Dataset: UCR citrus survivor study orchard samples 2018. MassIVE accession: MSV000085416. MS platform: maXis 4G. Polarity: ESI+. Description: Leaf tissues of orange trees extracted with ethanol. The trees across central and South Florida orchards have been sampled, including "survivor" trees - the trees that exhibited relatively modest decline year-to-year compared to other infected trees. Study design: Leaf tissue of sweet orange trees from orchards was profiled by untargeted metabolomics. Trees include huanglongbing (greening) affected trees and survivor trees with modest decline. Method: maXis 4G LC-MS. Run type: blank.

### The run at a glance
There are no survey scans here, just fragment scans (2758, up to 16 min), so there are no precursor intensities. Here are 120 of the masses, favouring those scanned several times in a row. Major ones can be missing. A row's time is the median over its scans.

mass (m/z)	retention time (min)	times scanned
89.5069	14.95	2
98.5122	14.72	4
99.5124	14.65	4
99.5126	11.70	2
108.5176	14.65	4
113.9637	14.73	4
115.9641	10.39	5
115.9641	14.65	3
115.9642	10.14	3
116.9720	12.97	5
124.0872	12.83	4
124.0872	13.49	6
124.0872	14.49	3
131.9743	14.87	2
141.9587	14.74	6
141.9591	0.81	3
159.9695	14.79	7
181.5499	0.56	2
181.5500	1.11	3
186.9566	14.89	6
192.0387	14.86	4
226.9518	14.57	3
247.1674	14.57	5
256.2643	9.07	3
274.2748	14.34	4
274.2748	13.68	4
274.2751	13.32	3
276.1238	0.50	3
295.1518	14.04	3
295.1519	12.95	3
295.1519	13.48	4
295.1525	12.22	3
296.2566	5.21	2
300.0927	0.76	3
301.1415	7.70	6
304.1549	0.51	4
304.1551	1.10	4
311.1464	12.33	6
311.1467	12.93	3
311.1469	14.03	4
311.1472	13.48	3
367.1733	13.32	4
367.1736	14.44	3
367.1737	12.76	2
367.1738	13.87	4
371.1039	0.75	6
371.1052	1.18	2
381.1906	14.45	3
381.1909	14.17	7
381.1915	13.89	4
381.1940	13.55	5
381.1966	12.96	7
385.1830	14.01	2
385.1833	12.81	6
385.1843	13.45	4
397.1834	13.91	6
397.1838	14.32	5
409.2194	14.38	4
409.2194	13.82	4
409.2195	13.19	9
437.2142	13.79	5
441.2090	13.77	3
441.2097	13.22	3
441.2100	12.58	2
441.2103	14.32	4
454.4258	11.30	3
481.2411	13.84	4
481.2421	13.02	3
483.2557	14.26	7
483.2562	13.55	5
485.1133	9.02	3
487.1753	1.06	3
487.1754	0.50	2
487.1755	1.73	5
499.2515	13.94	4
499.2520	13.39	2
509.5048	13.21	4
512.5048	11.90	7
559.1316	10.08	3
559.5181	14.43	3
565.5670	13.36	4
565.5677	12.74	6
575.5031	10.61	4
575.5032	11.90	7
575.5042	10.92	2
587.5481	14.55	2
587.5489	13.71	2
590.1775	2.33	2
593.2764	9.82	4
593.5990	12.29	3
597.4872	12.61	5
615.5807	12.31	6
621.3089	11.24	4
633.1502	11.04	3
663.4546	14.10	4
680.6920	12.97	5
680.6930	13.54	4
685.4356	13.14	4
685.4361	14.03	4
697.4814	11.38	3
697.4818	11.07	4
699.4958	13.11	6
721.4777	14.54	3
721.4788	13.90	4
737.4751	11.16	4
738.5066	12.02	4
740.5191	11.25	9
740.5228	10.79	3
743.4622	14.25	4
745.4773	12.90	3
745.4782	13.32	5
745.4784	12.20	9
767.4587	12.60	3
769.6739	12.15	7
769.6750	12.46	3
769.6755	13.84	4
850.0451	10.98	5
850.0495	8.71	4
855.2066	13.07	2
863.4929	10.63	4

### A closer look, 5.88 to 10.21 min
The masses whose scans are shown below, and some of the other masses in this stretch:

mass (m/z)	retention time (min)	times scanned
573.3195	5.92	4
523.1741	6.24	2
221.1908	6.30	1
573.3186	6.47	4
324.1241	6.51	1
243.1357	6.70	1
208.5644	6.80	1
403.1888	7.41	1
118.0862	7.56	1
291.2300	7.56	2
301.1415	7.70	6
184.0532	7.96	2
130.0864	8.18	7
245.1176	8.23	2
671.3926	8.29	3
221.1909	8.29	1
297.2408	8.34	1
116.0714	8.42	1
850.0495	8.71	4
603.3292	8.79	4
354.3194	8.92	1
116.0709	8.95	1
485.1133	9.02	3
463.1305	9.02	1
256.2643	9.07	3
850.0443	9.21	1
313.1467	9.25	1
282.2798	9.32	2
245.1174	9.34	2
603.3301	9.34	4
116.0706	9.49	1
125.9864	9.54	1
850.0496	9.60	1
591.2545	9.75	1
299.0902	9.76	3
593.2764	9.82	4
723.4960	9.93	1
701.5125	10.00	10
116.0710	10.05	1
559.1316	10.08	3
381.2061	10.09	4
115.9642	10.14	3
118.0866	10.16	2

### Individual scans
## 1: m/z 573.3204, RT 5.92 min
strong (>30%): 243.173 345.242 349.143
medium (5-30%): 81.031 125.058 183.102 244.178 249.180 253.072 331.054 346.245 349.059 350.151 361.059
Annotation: Best ion formula, uncertain: C34H46NaO6+. Confidence 0.57.
Peak formulas, by exact mass:
  81.031: C3H6NaO+
  125.058: C5H10NaO2+
  183.102: C10H15O3+
  253.072: C12H13O6+
  345.242: C22H33O3+
  350.151: C22H22O4+•

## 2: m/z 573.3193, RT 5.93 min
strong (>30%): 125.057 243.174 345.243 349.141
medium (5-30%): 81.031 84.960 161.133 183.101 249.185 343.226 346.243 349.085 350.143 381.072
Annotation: Best ion formula, uncertain: C34H46NaO6+. Confidence 0.57.
Peak formulas, by exact mass:
  81.031: C3H6NaO+
  125.057: C5H10NaO2+
  161.133: C12H17+
  183.101: C10H15O3+
  243.174: C17H23O+
  249.185: C16H25O2+
  343.226: C22H31O3+
  345.243: C22H33O3+
  349.141: C20H22NaO4+

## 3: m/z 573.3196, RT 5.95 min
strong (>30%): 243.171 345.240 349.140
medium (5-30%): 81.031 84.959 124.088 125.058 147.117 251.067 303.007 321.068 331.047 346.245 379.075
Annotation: Small ions: 147.117 C11H15+. No formula scored well. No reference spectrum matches.

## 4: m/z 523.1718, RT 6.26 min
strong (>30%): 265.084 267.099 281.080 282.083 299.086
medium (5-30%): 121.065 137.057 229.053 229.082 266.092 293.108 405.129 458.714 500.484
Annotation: Small ions: 121.065 C8H9O+. Formula candidates: C22H32N2NaO9S+ 0.13. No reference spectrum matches.

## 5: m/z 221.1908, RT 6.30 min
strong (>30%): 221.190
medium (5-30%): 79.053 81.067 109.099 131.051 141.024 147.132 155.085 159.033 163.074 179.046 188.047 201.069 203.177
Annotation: The ion is C15H25O+. A better scan would help confirm this. Some main peaks are unassigned, so the spectrum may be mixed.

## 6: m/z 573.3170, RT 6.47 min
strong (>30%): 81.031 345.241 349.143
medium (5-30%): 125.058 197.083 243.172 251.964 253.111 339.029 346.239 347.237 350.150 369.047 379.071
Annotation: No formula scored well. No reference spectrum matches.

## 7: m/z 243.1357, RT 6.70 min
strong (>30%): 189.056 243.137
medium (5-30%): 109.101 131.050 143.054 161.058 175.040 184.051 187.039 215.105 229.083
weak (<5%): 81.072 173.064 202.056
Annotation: Neutral losses: C2H4 to 215.105. Small ions: 109.101 C8H13+. No formula scored well. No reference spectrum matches.

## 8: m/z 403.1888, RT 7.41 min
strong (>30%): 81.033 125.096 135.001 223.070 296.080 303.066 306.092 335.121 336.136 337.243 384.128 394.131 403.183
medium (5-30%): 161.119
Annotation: Small ions: 125.096 C8H13O+. No formula scored well. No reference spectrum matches.

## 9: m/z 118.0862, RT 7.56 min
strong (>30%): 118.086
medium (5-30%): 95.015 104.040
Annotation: Best ion formula, uncertain: C5H12NO2+. Another ion of the same compound would help confirm this.

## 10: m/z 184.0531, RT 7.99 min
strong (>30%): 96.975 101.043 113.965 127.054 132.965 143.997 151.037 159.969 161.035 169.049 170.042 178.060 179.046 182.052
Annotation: Small ions: 127.054 C10H7+. No formula scored well. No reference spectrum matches.

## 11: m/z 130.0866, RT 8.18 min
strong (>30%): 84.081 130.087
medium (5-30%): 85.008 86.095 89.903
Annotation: C6H12NO2+; most likely C6H11NO2 as [M+H]+. No structure assigned.

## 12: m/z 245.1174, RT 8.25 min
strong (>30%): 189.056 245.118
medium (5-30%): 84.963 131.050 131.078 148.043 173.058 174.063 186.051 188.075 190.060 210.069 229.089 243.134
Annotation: The ion is C15H17O3+.

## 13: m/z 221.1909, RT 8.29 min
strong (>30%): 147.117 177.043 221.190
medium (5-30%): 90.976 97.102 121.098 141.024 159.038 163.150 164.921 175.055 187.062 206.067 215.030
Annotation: Best ion formula, uncertain: C15H25O+. Some main peaks are unassigned, so the spectrum may be mixed.

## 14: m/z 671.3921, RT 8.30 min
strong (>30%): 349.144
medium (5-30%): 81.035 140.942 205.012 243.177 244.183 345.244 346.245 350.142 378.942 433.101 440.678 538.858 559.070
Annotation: [M+H]+ of C38H50N6O5; a weak lead is COc1ccc(C23CCC(CN(C(=O)C4CCC(OC(=O)N5CC(O)C5)CC4)c4nccc(-c5cnn(C(C)C)c5)n4)(CC2)CC3)cc1C or something close to it. Confidence 0.52.
Peak formulas, by exact mass:
  345.244: C22H33O3+
  346.245: C15H32N5O4+
  350.142: C24H18N2O+•

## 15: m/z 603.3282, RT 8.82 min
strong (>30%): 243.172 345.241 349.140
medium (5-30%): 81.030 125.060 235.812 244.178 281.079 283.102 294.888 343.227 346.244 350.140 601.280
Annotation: Small ions: 125.060 C7H9O2+. No formula scored well. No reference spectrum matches.

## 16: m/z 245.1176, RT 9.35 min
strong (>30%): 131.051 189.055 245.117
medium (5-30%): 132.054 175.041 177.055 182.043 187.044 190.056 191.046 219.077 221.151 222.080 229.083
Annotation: [M+H]+ of C15H16O3; a weak lead is Osthole, COc1ccc2ccc(=O)oc2c1CC=C(C)C or something close to it. Confidence 0.52. Likely class: Coumarins and derivatives.
Peak formulas, by exact mass:
  177.055: C10H9O3+ (C5H8 lost)
  189.055: C11H9O3+ (C4H8 lost)
  245.117: precursor
Chance of each structure for C15H16O3 [M+H]+:
  Osthole, COc1ccc2ccc(=O)oc2c1CC=C(C)C: 0.32
  7-methoxy-8-pent-2-enylchromen-2-one, CCC=CCc1c(OC)ccc2ccc(=O)oc12: 0.06
  none of these: 0.62

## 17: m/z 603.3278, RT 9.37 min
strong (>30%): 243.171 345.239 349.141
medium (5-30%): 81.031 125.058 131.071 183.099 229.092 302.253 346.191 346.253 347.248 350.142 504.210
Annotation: Small ions: 131.071 C6H11O3+. No formula scored well. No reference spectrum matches.

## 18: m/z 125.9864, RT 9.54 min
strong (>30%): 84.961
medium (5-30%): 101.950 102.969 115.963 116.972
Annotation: Reads as inorganic or metal-containing ion. Confidence 0.80.

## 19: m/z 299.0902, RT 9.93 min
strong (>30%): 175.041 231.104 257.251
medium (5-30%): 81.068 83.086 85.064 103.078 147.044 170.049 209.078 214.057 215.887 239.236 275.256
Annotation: Best ion formula, uncertain: C15H16NaO5+. A better scan would help confirm this. Some main peaks are unassigned, so the spectrum may be mixed.

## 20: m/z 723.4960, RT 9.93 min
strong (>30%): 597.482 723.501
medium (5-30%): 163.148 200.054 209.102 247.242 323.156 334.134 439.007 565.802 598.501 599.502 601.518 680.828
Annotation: Small ions: 163.148 C12H19+. No formula scored well. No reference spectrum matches.

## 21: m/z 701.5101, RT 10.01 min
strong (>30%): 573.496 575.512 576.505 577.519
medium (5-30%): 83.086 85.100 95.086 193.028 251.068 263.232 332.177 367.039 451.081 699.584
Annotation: Best ion formula, uncertain: C39H74O8P+.

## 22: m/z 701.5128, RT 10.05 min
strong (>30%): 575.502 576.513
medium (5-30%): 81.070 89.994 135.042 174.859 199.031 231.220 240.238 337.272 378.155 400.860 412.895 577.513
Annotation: [M+H]+ of C39H73O8P; probably 1-palmitoyl-2-linoleoyl-glycero-3-phosphoethanol, CCCCCC=CCC=CCCCCCCCC(=O)OC(COC(=O)CCCCCCCCCCCCCCC)COP(=O)(O)OCC or a near isomer. Confidence 0.74.
Peak formulas, by exact mass:
  81.070: C6H9+
  337.272: C21H37O3+
  575.502: C37H67O4+ (C2H7O4P lost)
  576.513: C37H68O4+•
Chance of each structure for C39H73O8P [M+H]+:
  1-palmitoyl-2-linoleoyl-glycero-3-phosphoethanol, CCCCCC=CCC=CCCCCCCCC(=O)OC(COC(=O)CCCCCCCCCCCCCCC)COP(=O)(O)OCC: 0.15
  CCCCCCCC=CCCCCCCCC(=O)OCC(COP(=O)(O)OCC)OC(=O)CCCCCCCC=CCCCCCCC: 0.10
  CCCC=CCCCCCCCC(=O)OCC(COP(=O)(O)OCC)OC(=O)CCCCCCCCCC=CCCCCCCCCC: 0.07
  CCCCCCC=CCC=CCCCCCCCCCC(=O)OC(COC(=O)CCCCCCCCCCCC)COP(=O)(O)OCC: 0.04
  CCCCCC=CCCCCCCCC(=O)OCC(COP(=O)(O)OCC)OC(=O)CCCCCCCC=CCCCCCCCCC: 0.04
  none of these: 0.60

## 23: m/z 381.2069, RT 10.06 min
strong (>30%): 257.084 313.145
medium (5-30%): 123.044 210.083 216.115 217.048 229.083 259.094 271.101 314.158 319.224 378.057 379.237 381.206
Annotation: The ion is C24H29O4+. A better scan would help confirm this.

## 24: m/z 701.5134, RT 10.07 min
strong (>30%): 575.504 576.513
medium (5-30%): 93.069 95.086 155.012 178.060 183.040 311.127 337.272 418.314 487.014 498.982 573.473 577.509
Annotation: [M+H]+ of C39H73O8P; probably 1-palmitoyl-2-linoleoyl-glycero-3-phosphoethanol, CCCCCC=CCC=CCCCCCCCC(=O)OC(COC(=O)CCCCCCCCCCCCCCC)COP(=O)(O)OCC or a near isomer. Confidence 0.74. Likely class: Glycerophospholipids.
Peak formulas, by exact mass:
  93.069: C7H9+
  95.086: C7H11+
  337.272: C21H37O3+
  575.504: C37H67O4+ (C2H7O4P lost)
  576.513: C37H68O4+•
Chance of each structure for C39H73O8P [M+H]+:
  1-palmitoyl-2-linoleoyl-glycero-3-phosphoethanol, CCCCCC=CCC=CCCCCCCCC(=O)OC(COC(=O)CCCCCCCCCCCCCCC)COP(=O)(O)OCC: 0.20
  CCCCCC=CCC=CCCCCCCCC(=O)OCC(COP(=O)(O)OCC)OC(=O)CCCCCCCCCCCCCCC: 0.11
  CCCCCC=CCC=CCCCCCCCCCCCC(=O)OC(COC(=O)CCCCCCCCCCC)COP(=O)(O)OCC: 0.04
  CCCCCC=CCC=CCCCCCCCCCC(=O)OC(COC(=O)CCCCCCCCCCCCC)COP(=O)(O)OCC: 0.04
  CCCCCCC=CCC=CCCCCCCCCCC(=O)OC(COC(=O)CCCCCCCCCCCC)COP(=O)(O)OCC: 0.03
  none of these: 0.58

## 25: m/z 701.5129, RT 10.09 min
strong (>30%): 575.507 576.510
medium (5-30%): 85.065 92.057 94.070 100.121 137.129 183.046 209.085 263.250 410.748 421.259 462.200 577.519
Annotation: Best ion formula, uncertain: C39H74O8P+.

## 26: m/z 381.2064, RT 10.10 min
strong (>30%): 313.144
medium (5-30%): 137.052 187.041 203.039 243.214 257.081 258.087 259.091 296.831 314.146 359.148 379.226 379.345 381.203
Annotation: Best ion formula, uncertain: C24H29O4+. Confidence 0.54.
Peak formulas, by exact mass:
  257.081: C15H13O4+ (C9H16 lost)
  313.144: C19H21O4+ (C5H8 lost)
  381.203: precursor

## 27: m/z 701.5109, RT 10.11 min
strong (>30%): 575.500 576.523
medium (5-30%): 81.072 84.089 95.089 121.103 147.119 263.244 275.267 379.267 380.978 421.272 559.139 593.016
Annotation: C39H74O8P+; most likely C39H73O8P as [M+H]+. No structure assigned.

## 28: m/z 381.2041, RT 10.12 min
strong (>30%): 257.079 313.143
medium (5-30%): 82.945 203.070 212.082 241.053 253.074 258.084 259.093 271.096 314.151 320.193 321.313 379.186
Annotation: Best ion formula, uncertain: C22H30NaO4+.

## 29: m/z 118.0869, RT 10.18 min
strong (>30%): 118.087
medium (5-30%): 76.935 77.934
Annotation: Best ion formula, uncertain: C5H12NO2+. A better scan would help confirm this.

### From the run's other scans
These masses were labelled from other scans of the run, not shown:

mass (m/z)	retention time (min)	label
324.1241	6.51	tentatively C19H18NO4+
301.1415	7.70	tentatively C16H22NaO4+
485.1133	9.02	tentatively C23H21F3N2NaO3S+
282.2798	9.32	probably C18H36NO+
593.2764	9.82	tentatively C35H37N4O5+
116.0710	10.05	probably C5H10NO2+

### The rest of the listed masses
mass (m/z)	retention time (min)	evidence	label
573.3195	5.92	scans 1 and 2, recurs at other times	tentatively C34H46NaO6+ (perhaps background, or a peak's tail)
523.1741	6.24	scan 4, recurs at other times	unassigned (perhaps background, or a peak's tail)
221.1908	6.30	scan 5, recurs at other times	probably C15H25O+ (the spectrum may be mixed) (perhaps background, or a peak's tail)
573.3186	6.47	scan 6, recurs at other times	unassigned (perhaps background, or a peak's tail)
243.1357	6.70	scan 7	unassigned
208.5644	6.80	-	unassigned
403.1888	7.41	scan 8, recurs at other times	unassigned (perhaps background, or a peak's tail)
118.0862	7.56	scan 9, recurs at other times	tentatively C5H12NO2+ (perhaps background, or a peak's tail)
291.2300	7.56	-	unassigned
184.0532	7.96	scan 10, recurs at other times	unassigned (perhaps background, or a peak's tail)
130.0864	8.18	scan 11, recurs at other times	probably C6H11NO2 [M+H]+ (perhaps background, or a peak's tail)
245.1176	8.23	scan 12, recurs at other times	probably C15H17O3+ (perhaps background, or a peak's tail)
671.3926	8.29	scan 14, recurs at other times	tentatively COc1ccc(C23CCC(CN(C(=O)C4CCC(OC(=O)N5CC(O)C5)CC4)c4nccc(-c5cnn(C(C)C)c5)n4)(CC2)CC3)cc1C or an isomer, C38H50N6O5 [M+H]+ (perhaps background, or a peak's tail)
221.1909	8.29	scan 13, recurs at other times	tentatively C15H25O+ (the spectrum may be mixed) (perhaps background, or a peak's tail)
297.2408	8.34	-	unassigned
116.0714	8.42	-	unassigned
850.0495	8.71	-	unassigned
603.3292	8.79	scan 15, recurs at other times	unassigned (perhaps background, or a peak's tail)
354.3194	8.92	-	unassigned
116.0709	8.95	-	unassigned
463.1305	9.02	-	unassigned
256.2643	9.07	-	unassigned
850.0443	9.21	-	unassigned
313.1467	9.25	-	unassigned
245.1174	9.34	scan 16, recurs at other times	tentatively Osthole or an isomer, C15H16O3 [M+H]+ (perhaps background, or a peak's tail)
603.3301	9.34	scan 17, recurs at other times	unassigned (perhaps background, or a peak's tail)
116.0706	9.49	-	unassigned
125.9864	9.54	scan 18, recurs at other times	probably an inorganic or metal-containing ion (perhaps background, or a peak's tail)
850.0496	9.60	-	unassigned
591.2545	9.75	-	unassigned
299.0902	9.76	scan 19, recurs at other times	tentatively C15H16NaO5+ (the spectrum may be mixed) (perhaps background, or a peak's tail)
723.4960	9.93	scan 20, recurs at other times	unassigned (perhaps background, or a peak's tail)
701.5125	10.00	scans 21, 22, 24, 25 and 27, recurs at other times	likely 1-palmitoyl-2-linoleoyl-glycero-3-phosphoethanol or an isomer, C39H73O8P [M+H]+ (perhaps background, or a peak's tail)
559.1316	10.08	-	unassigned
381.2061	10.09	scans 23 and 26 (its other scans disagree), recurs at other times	probably C24H29O4+ (perhaps background, or a peak's tail)
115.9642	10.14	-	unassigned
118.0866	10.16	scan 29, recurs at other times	tentatively C5H12NO2+ (perhaps background, or a peak's tail)